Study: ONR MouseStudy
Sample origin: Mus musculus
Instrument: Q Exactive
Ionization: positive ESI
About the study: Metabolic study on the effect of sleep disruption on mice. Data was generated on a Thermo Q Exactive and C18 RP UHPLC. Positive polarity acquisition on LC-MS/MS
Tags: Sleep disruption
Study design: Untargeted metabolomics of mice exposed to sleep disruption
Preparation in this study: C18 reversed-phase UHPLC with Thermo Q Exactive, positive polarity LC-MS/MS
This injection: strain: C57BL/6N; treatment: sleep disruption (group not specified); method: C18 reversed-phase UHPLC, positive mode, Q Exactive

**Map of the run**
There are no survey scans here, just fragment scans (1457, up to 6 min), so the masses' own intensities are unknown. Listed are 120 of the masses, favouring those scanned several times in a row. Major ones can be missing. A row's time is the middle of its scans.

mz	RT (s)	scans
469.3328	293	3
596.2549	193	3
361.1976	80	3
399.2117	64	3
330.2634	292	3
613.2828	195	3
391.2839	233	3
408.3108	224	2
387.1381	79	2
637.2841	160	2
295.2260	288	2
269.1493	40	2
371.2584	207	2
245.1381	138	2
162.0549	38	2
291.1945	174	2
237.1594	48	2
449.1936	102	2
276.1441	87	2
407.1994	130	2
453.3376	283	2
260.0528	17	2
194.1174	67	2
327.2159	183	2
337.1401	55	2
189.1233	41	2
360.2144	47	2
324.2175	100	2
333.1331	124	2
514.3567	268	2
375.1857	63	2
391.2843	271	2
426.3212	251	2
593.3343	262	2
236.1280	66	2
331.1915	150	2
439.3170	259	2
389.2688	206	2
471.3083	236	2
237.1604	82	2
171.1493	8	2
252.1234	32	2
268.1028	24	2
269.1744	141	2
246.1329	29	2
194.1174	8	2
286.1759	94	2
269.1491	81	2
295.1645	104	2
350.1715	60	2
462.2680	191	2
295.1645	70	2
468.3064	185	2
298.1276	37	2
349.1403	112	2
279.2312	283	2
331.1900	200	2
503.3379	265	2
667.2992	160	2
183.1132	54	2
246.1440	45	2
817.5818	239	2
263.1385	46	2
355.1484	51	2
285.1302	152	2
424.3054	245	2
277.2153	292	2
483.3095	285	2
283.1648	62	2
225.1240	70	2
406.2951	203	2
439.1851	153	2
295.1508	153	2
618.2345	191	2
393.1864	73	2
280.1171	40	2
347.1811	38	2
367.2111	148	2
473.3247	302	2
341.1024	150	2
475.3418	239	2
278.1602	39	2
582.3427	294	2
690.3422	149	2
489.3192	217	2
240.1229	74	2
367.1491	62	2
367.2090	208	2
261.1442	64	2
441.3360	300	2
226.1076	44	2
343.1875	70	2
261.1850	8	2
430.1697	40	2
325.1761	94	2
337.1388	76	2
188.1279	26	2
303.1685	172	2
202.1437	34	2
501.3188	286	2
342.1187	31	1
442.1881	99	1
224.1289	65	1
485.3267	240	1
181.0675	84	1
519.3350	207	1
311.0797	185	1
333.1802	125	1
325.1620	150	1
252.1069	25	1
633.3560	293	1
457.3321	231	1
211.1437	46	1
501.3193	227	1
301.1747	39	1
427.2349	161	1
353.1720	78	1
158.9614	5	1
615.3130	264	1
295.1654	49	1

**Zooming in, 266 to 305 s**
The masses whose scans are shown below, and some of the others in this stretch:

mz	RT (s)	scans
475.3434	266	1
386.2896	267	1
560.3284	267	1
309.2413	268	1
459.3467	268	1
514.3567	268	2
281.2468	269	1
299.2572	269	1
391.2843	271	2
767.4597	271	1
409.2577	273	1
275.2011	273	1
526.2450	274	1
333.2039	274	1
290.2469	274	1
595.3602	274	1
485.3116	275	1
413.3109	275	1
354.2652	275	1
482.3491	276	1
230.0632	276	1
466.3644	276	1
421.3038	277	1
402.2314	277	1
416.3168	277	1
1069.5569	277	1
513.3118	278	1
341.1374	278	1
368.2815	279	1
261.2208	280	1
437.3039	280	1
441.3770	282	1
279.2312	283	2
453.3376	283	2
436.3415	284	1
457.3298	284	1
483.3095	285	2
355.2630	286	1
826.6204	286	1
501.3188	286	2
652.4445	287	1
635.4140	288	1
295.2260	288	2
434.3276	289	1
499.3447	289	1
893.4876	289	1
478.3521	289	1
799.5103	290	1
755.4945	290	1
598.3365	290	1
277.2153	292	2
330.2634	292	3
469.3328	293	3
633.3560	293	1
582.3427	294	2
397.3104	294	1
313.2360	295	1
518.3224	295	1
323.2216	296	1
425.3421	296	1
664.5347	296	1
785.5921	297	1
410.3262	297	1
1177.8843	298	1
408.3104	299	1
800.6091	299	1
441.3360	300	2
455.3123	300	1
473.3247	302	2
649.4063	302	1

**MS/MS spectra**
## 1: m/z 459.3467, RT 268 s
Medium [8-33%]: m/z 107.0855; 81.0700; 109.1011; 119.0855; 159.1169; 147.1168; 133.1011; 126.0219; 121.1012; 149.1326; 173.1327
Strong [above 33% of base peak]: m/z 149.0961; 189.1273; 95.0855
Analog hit: a known compound | CC(C(O)C=CC(C)(C)O)C1CCC2(C)C3C(=O)C=C4C(CCC(O)C4(C)C)C3(C)CCC12C | [M+H]+ | delta -14.0157 | -CH2. So [M+H]+ of C29H46O4. The formula is firmer than the structure.
Assigned peaks: 189.1273 C13H17O+ | 173.1327 C13H17+ | 159.1169 C12H15+ | 149.1326 C11H17+ | 149.0961 C10H13O+ | 147.1168 C11H15+ | 119.0855 C9H11+ | 109.1011 C8H13+ | 107.0855 C8H11+ | 95.0855 C7H11+ | 81.0700 C6H9+

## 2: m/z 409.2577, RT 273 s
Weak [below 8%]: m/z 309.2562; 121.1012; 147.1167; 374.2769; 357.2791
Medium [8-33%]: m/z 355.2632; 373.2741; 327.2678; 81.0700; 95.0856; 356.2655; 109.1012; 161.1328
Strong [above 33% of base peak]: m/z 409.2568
Ion C21H38NaO6+, likely [M+Na]+ of C21H38O6; structure open. This ion alone may not settle the call.
Assigned peaks: 409.2568 precursor | 161.1328 C12H17+ | 147.1167 C11H15+ | 109.1012 C8H13+ | 95.0856 C7H11+ | 81.0700 C6H9+

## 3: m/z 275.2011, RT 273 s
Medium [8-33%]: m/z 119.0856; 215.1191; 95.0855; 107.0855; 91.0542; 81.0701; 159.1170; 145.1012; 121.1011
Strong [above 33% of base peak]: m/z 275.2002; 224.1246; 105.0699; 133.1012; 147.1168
Ion formula C18H27O2+; adduct and structure open. Likely class: Fatty Acyls.
Assigned peaks: 275.2002 precursor | 159.1170 C12H15+ loss of C6H12O2 | 147.1168 C11H15+ loss of C7H12O2 | 145.1012 C11H13+ loss of C7H14O2 | 119.0856 C9H11+ loss of C9H16O2 | 107.0855 C8H11+ loss of C10H16O2 | 105.0699 C8H9+ loss of C10H18O2 | 95.0855 C7H11+ loss of C11H16O2 | 91.0542 C7H7+ loss of C11H20O2 | 81.0701 C6H9+ loss of C12H18O2

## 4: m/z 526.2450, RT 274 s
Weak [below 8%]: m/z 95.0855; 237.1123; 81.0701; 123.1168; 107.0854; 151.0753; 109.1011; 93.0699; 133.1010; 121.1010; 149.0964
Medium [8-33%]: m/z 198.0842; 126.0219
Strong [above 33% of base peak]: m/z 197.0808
Tentative composition C26H40NO8S+. A better scan would help confirm this.
Assigned peaks: 237.1123 C13H17O4+ | 197.0808 C10H13O4+ | 151.0753 C9H11O2+ | 126.0219 C2H8NO3S+ | 123.1168 C9H15+ | 109.1011 C8H13+ | 107.0854 C8H11+ | 95.0855 C7H11+ | 93.0699 C7H9+ | 81.0701 C6H9+
Structure candidates for C26H39NO8S [M+H]+, most likely first: COc1c(O)c(C)c(CC=C(C)CCC=C(C)CCC=C(C)C(=O)NCCS(=O)(=O)O)c(O)c1OC (in silico): 0.10 | something else: 0.90

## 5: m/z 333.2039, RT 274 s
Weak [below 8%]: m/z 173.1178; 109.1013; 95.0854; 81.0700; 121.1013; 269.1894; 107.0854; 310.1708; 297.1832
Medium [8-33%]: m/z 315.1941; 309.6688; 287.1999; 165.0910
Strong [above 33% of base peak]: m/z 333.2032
Precursor loses H2O to 315.1941, 2 H2O to 297.1832, CH2O2 to 287.1999, CH2O2 + H2O to 269.1894. By mass alone: 173.1178 C9H17O3+, 109.1013 C8H13+, 107.0854 C8H11+, 95.0854 C7H11+, 81.0700 C6H9+. Formula: undetermined. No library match.

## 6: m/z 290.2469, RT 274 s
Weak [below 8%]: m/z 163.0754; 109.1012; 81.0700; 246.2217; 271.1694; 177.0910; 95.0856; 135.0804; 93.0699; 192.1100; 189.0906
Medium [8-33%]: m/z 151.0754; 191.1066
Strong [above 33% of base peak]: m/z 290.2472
By mass alone: 109.1012 C8H13+, 95.0856 C7H11+, 93.0699 C7H9+, 81.0700 C6H9+. Formula: undetermined. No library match.

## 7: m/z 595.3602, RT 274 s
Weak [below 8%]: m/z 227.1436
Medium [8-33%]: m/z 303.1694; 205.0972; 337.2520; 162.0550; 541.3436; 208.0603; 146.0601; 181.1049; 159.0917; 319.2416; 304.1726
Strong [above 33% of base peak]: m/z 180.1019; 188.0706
By mass alone: 159.0917 C10H11N2+. Formula: undetermined. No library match.

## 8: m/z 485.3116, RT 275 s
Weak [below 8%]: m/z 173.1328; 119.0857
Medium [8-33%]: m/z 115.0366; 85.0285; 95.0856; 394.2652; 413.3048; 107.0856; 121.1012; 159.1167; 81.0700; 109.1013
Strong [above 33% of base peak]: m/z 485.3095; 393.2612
Tentative composition C26H45O8+. A better scan would help confirm this.
Assigned peaks: 485.3095 precursor | 393.2612 C23H37O5+ loss of C3H8O3 | 173.1328 C13H17+ | 159.1167 C12H15+ | 119.0857 C9H11+ | 109.1013 C8H13+ | 107.0856 C8H11+ | 95.0856 C7H11+ | 85.0285 C4H5O2+ | 81.0700 C6H9+
Structure candidates for C26H44O8 [M+H]+, most likely first: Darutoside, CC1(C(O)CO)C=C2CCC3C(C)(C)C(OC4OC(CO)C(O)C(O)C4O)CCC3(C)C2CC1: 0.10 | Creticoside C, CC1(C)CC(OC2OC(CO)C(O)C(O)C2O)CC2(C)C1C(O)CC13CC(CCC12)C(C)(O)C3: 0.09 | C=C1CCC2C(C)(COC3OC(CO)C(O)C(O)C3O)CCCC2(C)C1CCC(=CCO)CO: 0.05 | C=C1C(OC2OC(CO)C(O)C(O)C2O)CC2C(C)(C)C(O)CCC2(C)C1CCC(C)=CCO: 0.04 | something else: 0.72

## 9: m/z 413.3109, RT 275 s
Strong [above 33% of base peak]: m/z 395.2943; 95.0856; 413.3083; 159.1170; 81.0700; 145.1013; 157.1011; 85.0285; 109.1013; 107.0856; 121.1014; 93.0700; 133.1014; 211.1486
By mass alone: 159.1170 C12H15+, 157.1011 C12H13+, 145.1013 C11H13+, 109.1013 C8H13+, 107.0856 C8H11+, 95.0856 C7H11+, 93.0700 C7H9+, 85.0285 C4H5O2+, 81.0700 C6H9+. Formula: undetermined. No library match.

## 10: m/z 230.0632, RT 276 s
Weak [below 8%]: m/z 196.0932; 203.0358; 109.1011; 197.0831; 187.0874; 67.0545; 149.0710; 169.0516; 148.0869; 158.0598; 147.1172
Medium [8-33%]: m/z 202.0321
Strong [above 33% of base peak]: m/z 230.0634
Ion C13H12NOS+, likely [M+H]+ of C13H11NOS; structure open. A better scan would help confirm this.
Assigned peaks: 230.0634 precursor | 202.0321 C11H8NOS+ loss of C2H4 | 158.0598 C10H8NO+ loss of C3H4S | 67.0545 C5H7+ loss of C8H5NOS
Structure candidates for C13H11NOS [M+H]+, most likely first: CCN1C(=O)c2cccc3c(S)ccc1c23 (in silico): 0.11 | something else: 0.89

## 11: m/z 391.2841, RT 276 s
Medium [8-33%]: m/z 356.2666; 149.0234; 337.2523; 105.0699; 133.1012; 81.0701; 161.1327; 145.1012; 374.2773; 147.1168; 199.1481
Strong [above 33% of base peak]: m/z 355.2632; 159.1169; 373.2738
[M+H-H2O]+ of C24H40O5; probably cholic acid, CC(CCC(=O)O)C1CCC2C3C(O)CC4CC(O)CCC4(C)C3CC(O)C12C or a near isomer. Likely class: Steroids and steroid derivatives.
Assigned peaks: 373.2738 C24H37O3+ loss of H2O | 355.2632 C24H35O2+ loss of 2 H2O | 337.2523 C24H33O+ loss of 3 H2O | 199.1481 C15H19+ loss of C9H20O4 | 161.1327 C12H17+ | 159.1169 C12H15+ | 149.0234 C8H5O3+ | 147.1168 C11H15+ | 145.1012 C11H13+ | 105.0699 C8H9+ | 81.0701 C6H9+
Structure candidates, most likely first: cholic acid, CC(CCC(=O)O)C1CCC2C3C(O)CC4CC(O)CCC4(C)C3CC(O)C12C as [M+H-H2O]+: 0.35 | CC(CCC(=O)O)C1CCC2C3CCC4CC(O)CCC4(C)C34OC4CC12C as [M+H]+: 0.04 | 3beta-Hydroxy-11-oxo-5beta-cholan-24-oic Acid, CC(CCC(=O)O)C1CCC2C3CCC4CC(O)CCC4(C)C3C(=O)CC12C as [M+H]+: 0.04 | CC(CCC(=O)O)C1CCC2C3C(O)CC4CC(O)CCC4(C)C3C(O)CC12C as [M+H-H2O]+: 0.04 | 3alpha,12alpha,15alpha-Trihydroxy-5beta-cholan-24-oic Acid, CC(CCC(=O)O)C1CC(O)C2C3CCC4CC(O)CCC4(C)C3CC(O)C12C as [M+H-H2O]+: 0.04 | something else: 0.49

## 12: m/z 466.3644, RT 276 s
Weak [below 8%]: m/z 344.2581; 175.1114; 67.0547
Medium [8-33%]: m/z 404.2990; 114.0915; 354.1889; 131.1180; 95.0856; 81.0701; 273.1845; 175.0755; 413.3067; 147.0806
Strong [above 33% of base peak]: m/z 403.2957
By mass alone: 95.0856 C7H11+, 81.0701 C6H9+, 67.0547 C5H7+. Formula: undetermined. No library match.

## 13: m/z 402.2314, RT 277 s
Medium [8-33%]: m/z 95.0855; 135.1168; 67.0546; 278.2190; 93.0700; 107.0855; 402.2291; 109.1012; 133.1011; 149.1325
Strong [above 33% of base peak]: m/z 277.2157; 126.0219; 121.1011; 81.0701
Tentatively the lipid FA 18:3;O amide of taurine (C20H35NO5S, [M+H]+).
Assigned peaks: 402.2291 precursor | 277.2157 C18H29O2+ loss of C2H7NO3S | 149.1325 C11H17+ | 135.1168 C10H15+ | 126.0219 C2H8NO3S+ | 109.1012 C8H13+ | 107.0855 C8H11+ | 95.0855 C7H11+ | 93.0700 C7H9+ | 81.0701 C6H9+ | 67.0546 C5H7+

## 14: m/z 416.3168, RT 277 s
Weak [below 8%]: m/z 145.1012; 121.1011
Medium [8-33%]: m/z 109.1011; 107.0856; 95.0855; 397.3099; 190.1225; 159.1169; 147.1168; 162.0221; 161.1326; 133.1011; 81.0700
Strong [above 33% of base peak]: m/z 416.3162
Tentative composition C26H42NO3+. A better scan would help confirm this.
Assigned peaks: 416.3162 precursor | 190.1225 C12H16NO+ | 161.1326 C12H17+ | 159.1169 C12H15+ | 147.1168 C11H15+ | 145.1012 C11H13+ | 109.1011 C8H13+ | 107.0856 C8H11+ | 95.0855 C7H11+ | 81.0700 C6H9+

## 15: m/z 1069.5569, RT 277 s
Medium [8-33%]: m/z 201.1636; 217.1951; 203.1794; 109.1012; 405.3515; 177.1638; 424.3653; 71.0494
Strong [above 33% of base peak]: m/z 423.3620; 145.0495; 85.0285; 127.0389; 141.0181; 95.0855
[M+H]+ of C54H84O21; probably Soyasaponin bg, CC1=C(O)C(=O)CC(OC2CC(C)(C)CC3C4=CCC5C6(C)CCC(OC7OC(C(=O)O)C(O)C(O)C7OC7OC(CO)C(O)C(O)C7OC7OC(C)C(O)C(O)C7O)C(C)(CO)C6CCC5(C)C4(C)CCC23C)O1 or a near isomer.
Assigned peaks: 423.3620 C30H47O+ | 405.3515 C30H45+ | 217.1951 C16H25+ | 203.1794 C15H23+ | 201.1636 C15H21+ | 177.1638 C13H21+ | 145.0495 C6H9O4+ | 141.0181 C6H5O4+ | 127.0389 C6H7O3+ | 109.1012 C8H13+ | 95.0855 C7H11+ | 85.0285 C4H5O2+ | 71.0494 C4H7O+
Structure candidates, most likely first: Soyasaponin bg, CC1=C(O)C(=O)CC(OC2CC(C)(C)CC3C4=CCC5C6(C)CCC(OC7OC(C(=O)O)C(O)C(O)C7OC7OC(CO)C(O)C(O)C7OC7OC(C)C(O)C(O)C7O)C(C)(CO)C6CCC5(C)C4(C)CCC23C)O1 as [M+H]+: 0.21 | Primulic acid, CC1OC(OC2C(OC3CCC4(C)C(CCC5(C)C4CC=C4C6CC(C)(C)CCC6(CO)C(O)CC45C)C3(C)C)OC(C(=O)O)C(OC3OC(COC4OC(CO)C(O)C(O)C4O)C(O)C(O)C3O)C2O)C(O)C(O)C1O as [M+H-2H2O]+: 0.03 | something else: 0.76

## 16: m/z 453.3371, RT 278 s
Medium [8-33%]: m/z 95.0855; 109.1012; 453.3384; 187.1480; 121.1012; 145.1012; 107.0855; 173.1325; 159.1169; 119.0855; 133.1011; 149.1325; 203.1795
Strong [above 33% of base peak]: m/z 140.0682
Ion formula C30H45O3+; adduct and structure open.
Assigned peaks: 453.3384 precursor | 203.1795 C15H23+ | 187.1480 C14H19+ | 173.1325 C13H17+ | 159.1169 C12H15+ | 149.1325 C11H17+ | 145.1012 C11H13+ | 119.0855 C9H11+ | 109.1012 C8H13+ | 107.0855 C8H11+ | 95.0855 C7H11+

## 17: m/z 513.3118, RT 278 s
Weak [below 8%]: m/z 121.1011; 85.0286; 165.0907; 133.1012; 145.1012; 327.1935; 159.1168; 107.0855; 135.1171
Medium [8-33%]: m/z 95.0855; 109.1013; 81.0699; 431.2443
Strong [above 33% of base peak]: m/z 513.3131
By mass alone: 159.1168 C12H15+, 145.1012 C11H13+, 135.1171 C10H15+, 109.1013 C8H13+, 107.0855 C8H11+, 95.0855 C7H11+, 85.0286 C4H5O2+, 81.0699 C6H9+. Candidate ion formulas, none certain: C33H41N2O3+, score 0.18. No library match.

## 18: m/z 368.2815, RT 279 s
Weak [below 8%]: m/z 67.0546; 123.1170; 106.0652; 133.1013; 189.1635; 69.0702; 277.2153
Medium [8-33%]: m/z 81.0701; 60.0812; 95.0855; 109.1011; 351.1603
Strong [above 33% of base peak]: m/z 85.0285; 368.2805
Ion formula C21H38NO4+; adduct and structure open.
Assigned peaks: 368.2805 precursor | 277.2153 C18H29O2+ loss of C3H9NO2 | 189.1635 C14H21+ loss of C7H17NO4 | 123.1170 C9H15+ | 109.1011 C8H13+ | 106.0652 C7H8N+ | 95.0855 C7H11+ | 85.0285 C4H5O2+ | 81.0701 C6H9+ | 69.0702 C5H9+ | 67.0546 C5H7+ | 60.0812 C3H10N+

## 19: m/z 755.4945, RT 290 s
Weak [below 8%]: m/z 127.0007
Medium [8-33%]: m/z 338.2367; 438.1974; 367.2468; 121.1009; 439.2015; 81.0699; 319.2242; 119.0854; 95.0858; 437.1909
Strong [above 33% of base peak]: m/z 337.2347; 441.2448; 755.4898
By mass alone: 119.0854 C9H11+, 95.0858 C7H11+, 81.0699 C6H9+. Formula: undetermined. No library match.

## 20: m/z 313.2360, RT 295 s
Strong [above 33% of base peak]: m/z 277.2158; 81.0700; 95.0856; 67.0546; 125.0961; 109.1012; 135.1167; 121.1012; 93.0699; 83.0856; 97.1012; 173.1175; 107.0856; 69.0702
Ion formula C18H33O4+; adduct and structure open.
Assigned peaks: 277.2158 C18H29O2+ loss of 2 H2O | 173.1175 C9H17O3+ loss of C9H16O | 135.1167 C10H15+ loss of C8H18O4 | 125.0961 C8H13O+ loss of C10H20O3 | 109.1012 C8H13+ | 107.0856 C8H11+ | 97.1012 C7H13+ | 95.0856 C7H11+ | 93.0699 C7H9+ | 83.0856 C6H11+ | 81.0700 C6H9+ | 69.0702 C5H9+ | 67.0546 C5H7+

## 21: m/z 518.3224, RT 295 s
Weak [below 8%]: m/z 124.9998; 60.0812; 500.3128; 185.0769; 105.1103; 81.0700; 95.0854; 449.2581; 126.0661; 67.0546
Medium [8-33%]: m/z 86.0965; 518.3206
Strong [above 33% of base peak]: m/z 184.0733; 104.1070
LPC 18:3, C26H48NO7P, [M+H]+; lysophosphatidylcholine by its class-specific fragments.
Assigned peaks: 518.3206 precursor | 500.3128 C26H47NO6P+ loss of H2O | 184.0733 C5H15NO4P+ | 124.9998 C2H6O4P+ | 104.1070 C5H14NO+ | 86.0965 C5H12N+ | 60.0812 C3H10N+

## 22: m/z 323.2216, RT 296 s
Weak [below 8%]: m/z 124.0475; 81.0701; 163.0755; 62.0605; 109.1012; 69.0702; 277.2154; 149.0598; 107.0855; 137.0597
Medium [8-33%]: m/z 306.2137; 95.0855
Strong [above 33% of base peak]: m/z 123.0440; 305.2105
Ion formula C19H31O4+; adduct and structure open.
Assigned peaks: 305.2105 C19H29O3+ loss of H2O | 277.2154 C18H29O2+ loss of CH2O2 | 163.0755 C10H11O2+ loss of C9H20O2 | 149.0598 C9H9O2+ loss of C10H22O2 | 123.0440 C7H7O2+ | 109.1012 C8H13+ | 95.0855 C7H11+ | 81.0701 C6H9+ | 69.0702 C5H9+

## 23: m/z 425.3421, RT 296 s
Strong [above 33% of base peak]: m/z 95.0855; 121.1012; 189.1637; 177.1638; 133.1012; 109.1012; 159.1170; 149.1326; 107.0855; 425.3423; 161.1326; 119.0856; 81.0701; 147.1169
Ion formula C29H45O2+; adduct and structure open.
Assigned peaks: 425.3423 precursor | 189.1637 C14H21+ | 177.1638 C13H21+ | 161.1326 C12H17+ | 159.1170 C12H15+ | 149.1326 C11H17+ | 147.1169 C11H15+ | 119.0856 C9H11+ | 109.1012 C8H13+ | 107.0855 C8H11+ | 95.0855 C7H11+ | 81.0701 C6H9+

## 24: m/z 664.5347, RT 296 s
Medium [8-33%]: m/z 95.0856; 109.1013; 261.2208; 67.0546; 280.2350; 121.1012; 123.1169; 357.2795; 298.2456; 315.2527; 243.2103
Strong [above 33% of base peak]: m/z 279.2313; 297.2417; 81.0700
Ion C36H74NO9+, likely [M+NH4]+ of C36H70O9; structure open.
Assigned peaks: 357.2795 C24H37O2+ | 315.2527 C18H35O4+ | 297.2417 C18H33O3+ | 279.2313 C18H31O2+ | 261.2208 C18H29O+ | 243.2103 C18H27+ | 123.1169 C9H15+ | 109.1013 C8H13+ | 95.0856 C7H11+ | 81.0700 C6H9+ | 67.0546 C5H7+

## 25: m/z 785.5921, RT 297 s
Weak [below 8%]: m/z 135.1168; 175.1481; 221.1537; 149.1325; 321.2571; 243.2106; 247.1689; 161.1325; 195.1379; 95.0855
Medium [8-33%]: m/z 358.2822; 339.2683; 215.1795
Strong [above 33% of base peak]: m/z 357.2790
Ion formula C48H81O8+; adduct and structure open. Likely class: Steroids and steroid derivatives.
Assigned peaks: 357.2790 C24H37O2+ | 339.2683 C24H35O+ | 321.2571 C24H33+ | 247.1689 C16H23O2+ | 243.2106 C18H27+ | 221.1537 C14H21O2+ | 215.1795 C16H23+ | 195.1379 C12H19O2+ | 175.1481 C13H19+ | 161.1325 C12H17+ | 149.1325 C11H17+ | 135.1168 C10H15+ | 95.0855 C7H11+

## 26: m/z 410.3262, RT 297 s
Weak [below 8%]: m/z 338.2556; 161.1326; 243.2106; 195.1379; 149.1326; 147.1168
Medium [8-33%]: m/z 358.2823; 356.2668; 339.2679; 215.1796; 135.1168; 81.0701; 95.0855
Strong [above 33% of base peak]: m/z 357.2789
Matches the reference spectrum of Deoxycholic acid. Formula C24H40O4, ion [M+NH4]+, structure C1C2C(CCC3CC(O)CCC32C)C2CCC(C(C)CCC(=O)O)C2(C)C1O. The spectrum does not separate it from ChenoDeoxyCholic acid (CC(CCC(=O)O)C1CCC2C3C(O)CC4CC(O)CCC4(C)C3CCC12C).
Assigned peaks: 357.2789 C24H37O2+ loss of 2 H2O + NH3 | 339.2679 C24H35O+ | 215.1796 C16H23+ | 195.1379 C12H19O2+ | 161.1326 C12H17+ | 149.1326 C11H17+ | 147.1168 C11H15+ | 135.1168 C10H15+ | 95.0855 C7H11+ | 81.0701 C6H9+

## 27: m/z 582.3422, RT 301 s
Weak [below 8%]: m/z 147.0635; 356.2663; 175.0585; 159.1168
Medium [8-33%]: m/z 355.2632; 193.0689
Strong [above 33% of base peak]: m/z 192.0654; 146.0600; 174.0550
Ion C34H48NO7+, likely [M+H]+ of C34H47NO7; structure open. Likely class: Steroids and steroid derivatives.
Assigned peaks: 355.2632 C24H35O2+ | 192.0654 C10H10NO3+ | 174.0550 C10H8NO2+ | 146.0600 C9H8NO+
Structure candidates for C34H47NO7 [M+H]+, most likely first: CC(CCC(=O)O)C1CCC2C3C(O)CC4CC(OC(=O)CC5C(=O)Nc6ccccc65)CCC4(C)C3CC(O)C12C (in silico): 0.17 | something else: 0.83

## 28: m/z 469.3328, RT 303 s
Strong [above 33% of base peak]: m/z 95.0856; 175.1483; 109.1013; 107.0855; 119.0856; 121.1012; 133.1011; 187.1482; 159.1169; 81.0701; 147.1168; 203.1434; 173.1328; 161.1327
Ion formula C30H45O4+; adduct and structure open.
Assigned peaks: 203.1434 C14H19O+ | 187.1482 C14H19+ | 175.1483 C13H19+ | 173.1328 C13H17+ | 161.1327 C12H17+ | 159.1169 C12H15+ | 147.1168 C11H15+ | 119.0856 C9H11+ | 109.1013 C8H13+ | 107.0855 C8H11+ | 95.0856 C7H11+ | 81.0701 C6H9+

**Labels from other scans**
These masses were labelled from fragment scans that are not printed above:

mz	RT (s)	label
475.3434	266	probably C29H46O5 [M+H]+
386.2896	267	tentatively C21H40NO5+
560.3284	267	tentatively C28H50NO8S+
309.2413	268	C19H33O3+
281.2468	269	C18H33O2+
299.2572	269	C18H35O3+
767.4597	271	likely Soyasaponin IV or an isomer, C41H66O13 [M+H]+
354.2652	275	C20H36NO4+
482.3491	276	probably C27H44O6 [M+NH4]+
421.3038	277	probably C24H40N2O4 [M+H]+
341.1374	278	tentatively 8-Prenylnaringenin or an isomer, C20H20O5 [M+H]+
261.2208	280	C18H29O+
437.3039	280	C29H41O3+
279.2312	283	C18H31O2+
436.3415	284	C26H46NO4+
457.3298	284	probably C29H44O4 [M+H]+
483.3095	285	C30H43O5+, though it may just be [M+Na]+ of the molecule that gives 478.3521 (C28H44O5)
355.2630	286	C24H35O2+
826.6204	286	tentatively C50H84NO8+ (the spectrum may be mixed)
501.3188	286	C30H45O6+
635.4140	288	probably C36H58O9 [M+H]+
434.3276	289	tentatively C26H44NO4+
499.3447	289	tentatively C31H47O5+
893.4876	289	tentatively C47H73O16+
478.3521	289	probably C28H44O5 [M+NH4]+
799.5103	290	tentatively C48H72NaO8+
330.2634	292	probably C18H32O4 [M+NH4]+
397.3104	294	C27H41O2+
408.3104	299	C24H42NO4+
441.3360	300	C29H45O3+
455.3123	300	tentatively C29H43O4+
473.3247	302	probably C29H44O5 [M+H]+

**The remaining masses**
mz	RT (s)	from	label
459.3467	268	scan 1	probably C29H46O4 [M+H]+
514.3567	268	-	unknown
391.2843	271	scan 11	likely cholic acid or an isomer, C24H40O5 [M+H-H2O]+
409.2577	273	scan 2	probably C21H38O6 [M+Na]+
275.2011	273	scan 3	C18H27O2+
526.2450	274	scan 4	tentatively C26H40NO8S+
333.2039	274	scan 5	unknown
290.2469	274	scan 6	unknown
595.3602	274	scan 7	unknown
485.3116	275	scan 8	tentatively C26H45O8+
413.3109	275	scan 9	unknown
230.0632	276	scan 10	probably C13H11NOS [M+H]+
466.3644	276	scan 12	unknown
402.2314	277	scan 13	tentatively FA 18:3;O amide of taurine, C20H35NO5S [M+H]+
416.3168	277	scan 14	tentatively C26H42NO3+
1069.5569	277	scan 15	likely Soyasaponin bg or an isomer, C54H84O21 [M+H]+
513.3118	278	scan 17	unknown
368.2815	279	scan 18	C21H38NO4+
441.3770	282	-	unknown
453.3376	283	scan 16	C30H45O3+
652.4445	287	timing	probably [M+NH4]+ of the molecule that gives 635.4140 (C36H58O9)
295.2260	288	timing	probably [M+H-H2O]+ of the molecule that gives 330.2634 (C18H32O4)
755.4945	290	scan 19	unknown
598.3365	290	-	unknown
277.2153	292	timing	probably [M+H-2H2O]+ of the molecule that gives 330.2634 (C18H32O4)
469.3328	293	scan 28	C30H45O4+
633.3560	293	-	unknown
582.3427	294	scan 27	probably C34H47NO7 [M+H]+
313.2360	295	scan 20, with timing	probably [M+H]+ of the molecule that gives 330.2634 (C18H32O4)
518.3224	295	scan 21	LPC 18:3, C26H48NO7P [M+H]+
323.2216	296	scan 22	C19H31O4+
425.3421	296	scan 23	C29H45O2+
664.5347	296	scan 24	probably C36H70O9 [M+NH4]+
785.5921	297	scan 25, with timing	probably [2M+H]+ of the molecule that gives 410.3262 (putatively Deoxycholic acid or an isomer)
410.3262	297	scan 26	putatively Deoxycholic acid or an isomer, C24H40O4 [M+NH4]+
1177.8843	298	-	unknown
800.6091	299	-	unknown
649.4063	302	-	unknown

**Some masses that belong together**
- At 288 s, 2 masses probably come from one molecule, C36H58O9: 635.4140 [M+H]+ and 652.4445 [M+NH4]+.
- At 292 s, 4 masses probably come from one molecule, C18H32O4: 330.2634 [M+NH4]+, 313.2360 [M+H]+, 295.2260 [M+H-H2O]+ and 277.2153 [M+H-2H2O]+.
- At 297 s, 2 masses probably come from one molecule, putatively Deoxycholic acid or an isomer (C24H40O4): 410.3262 [M+NH4]+ and 785.5921 [2M+H]+.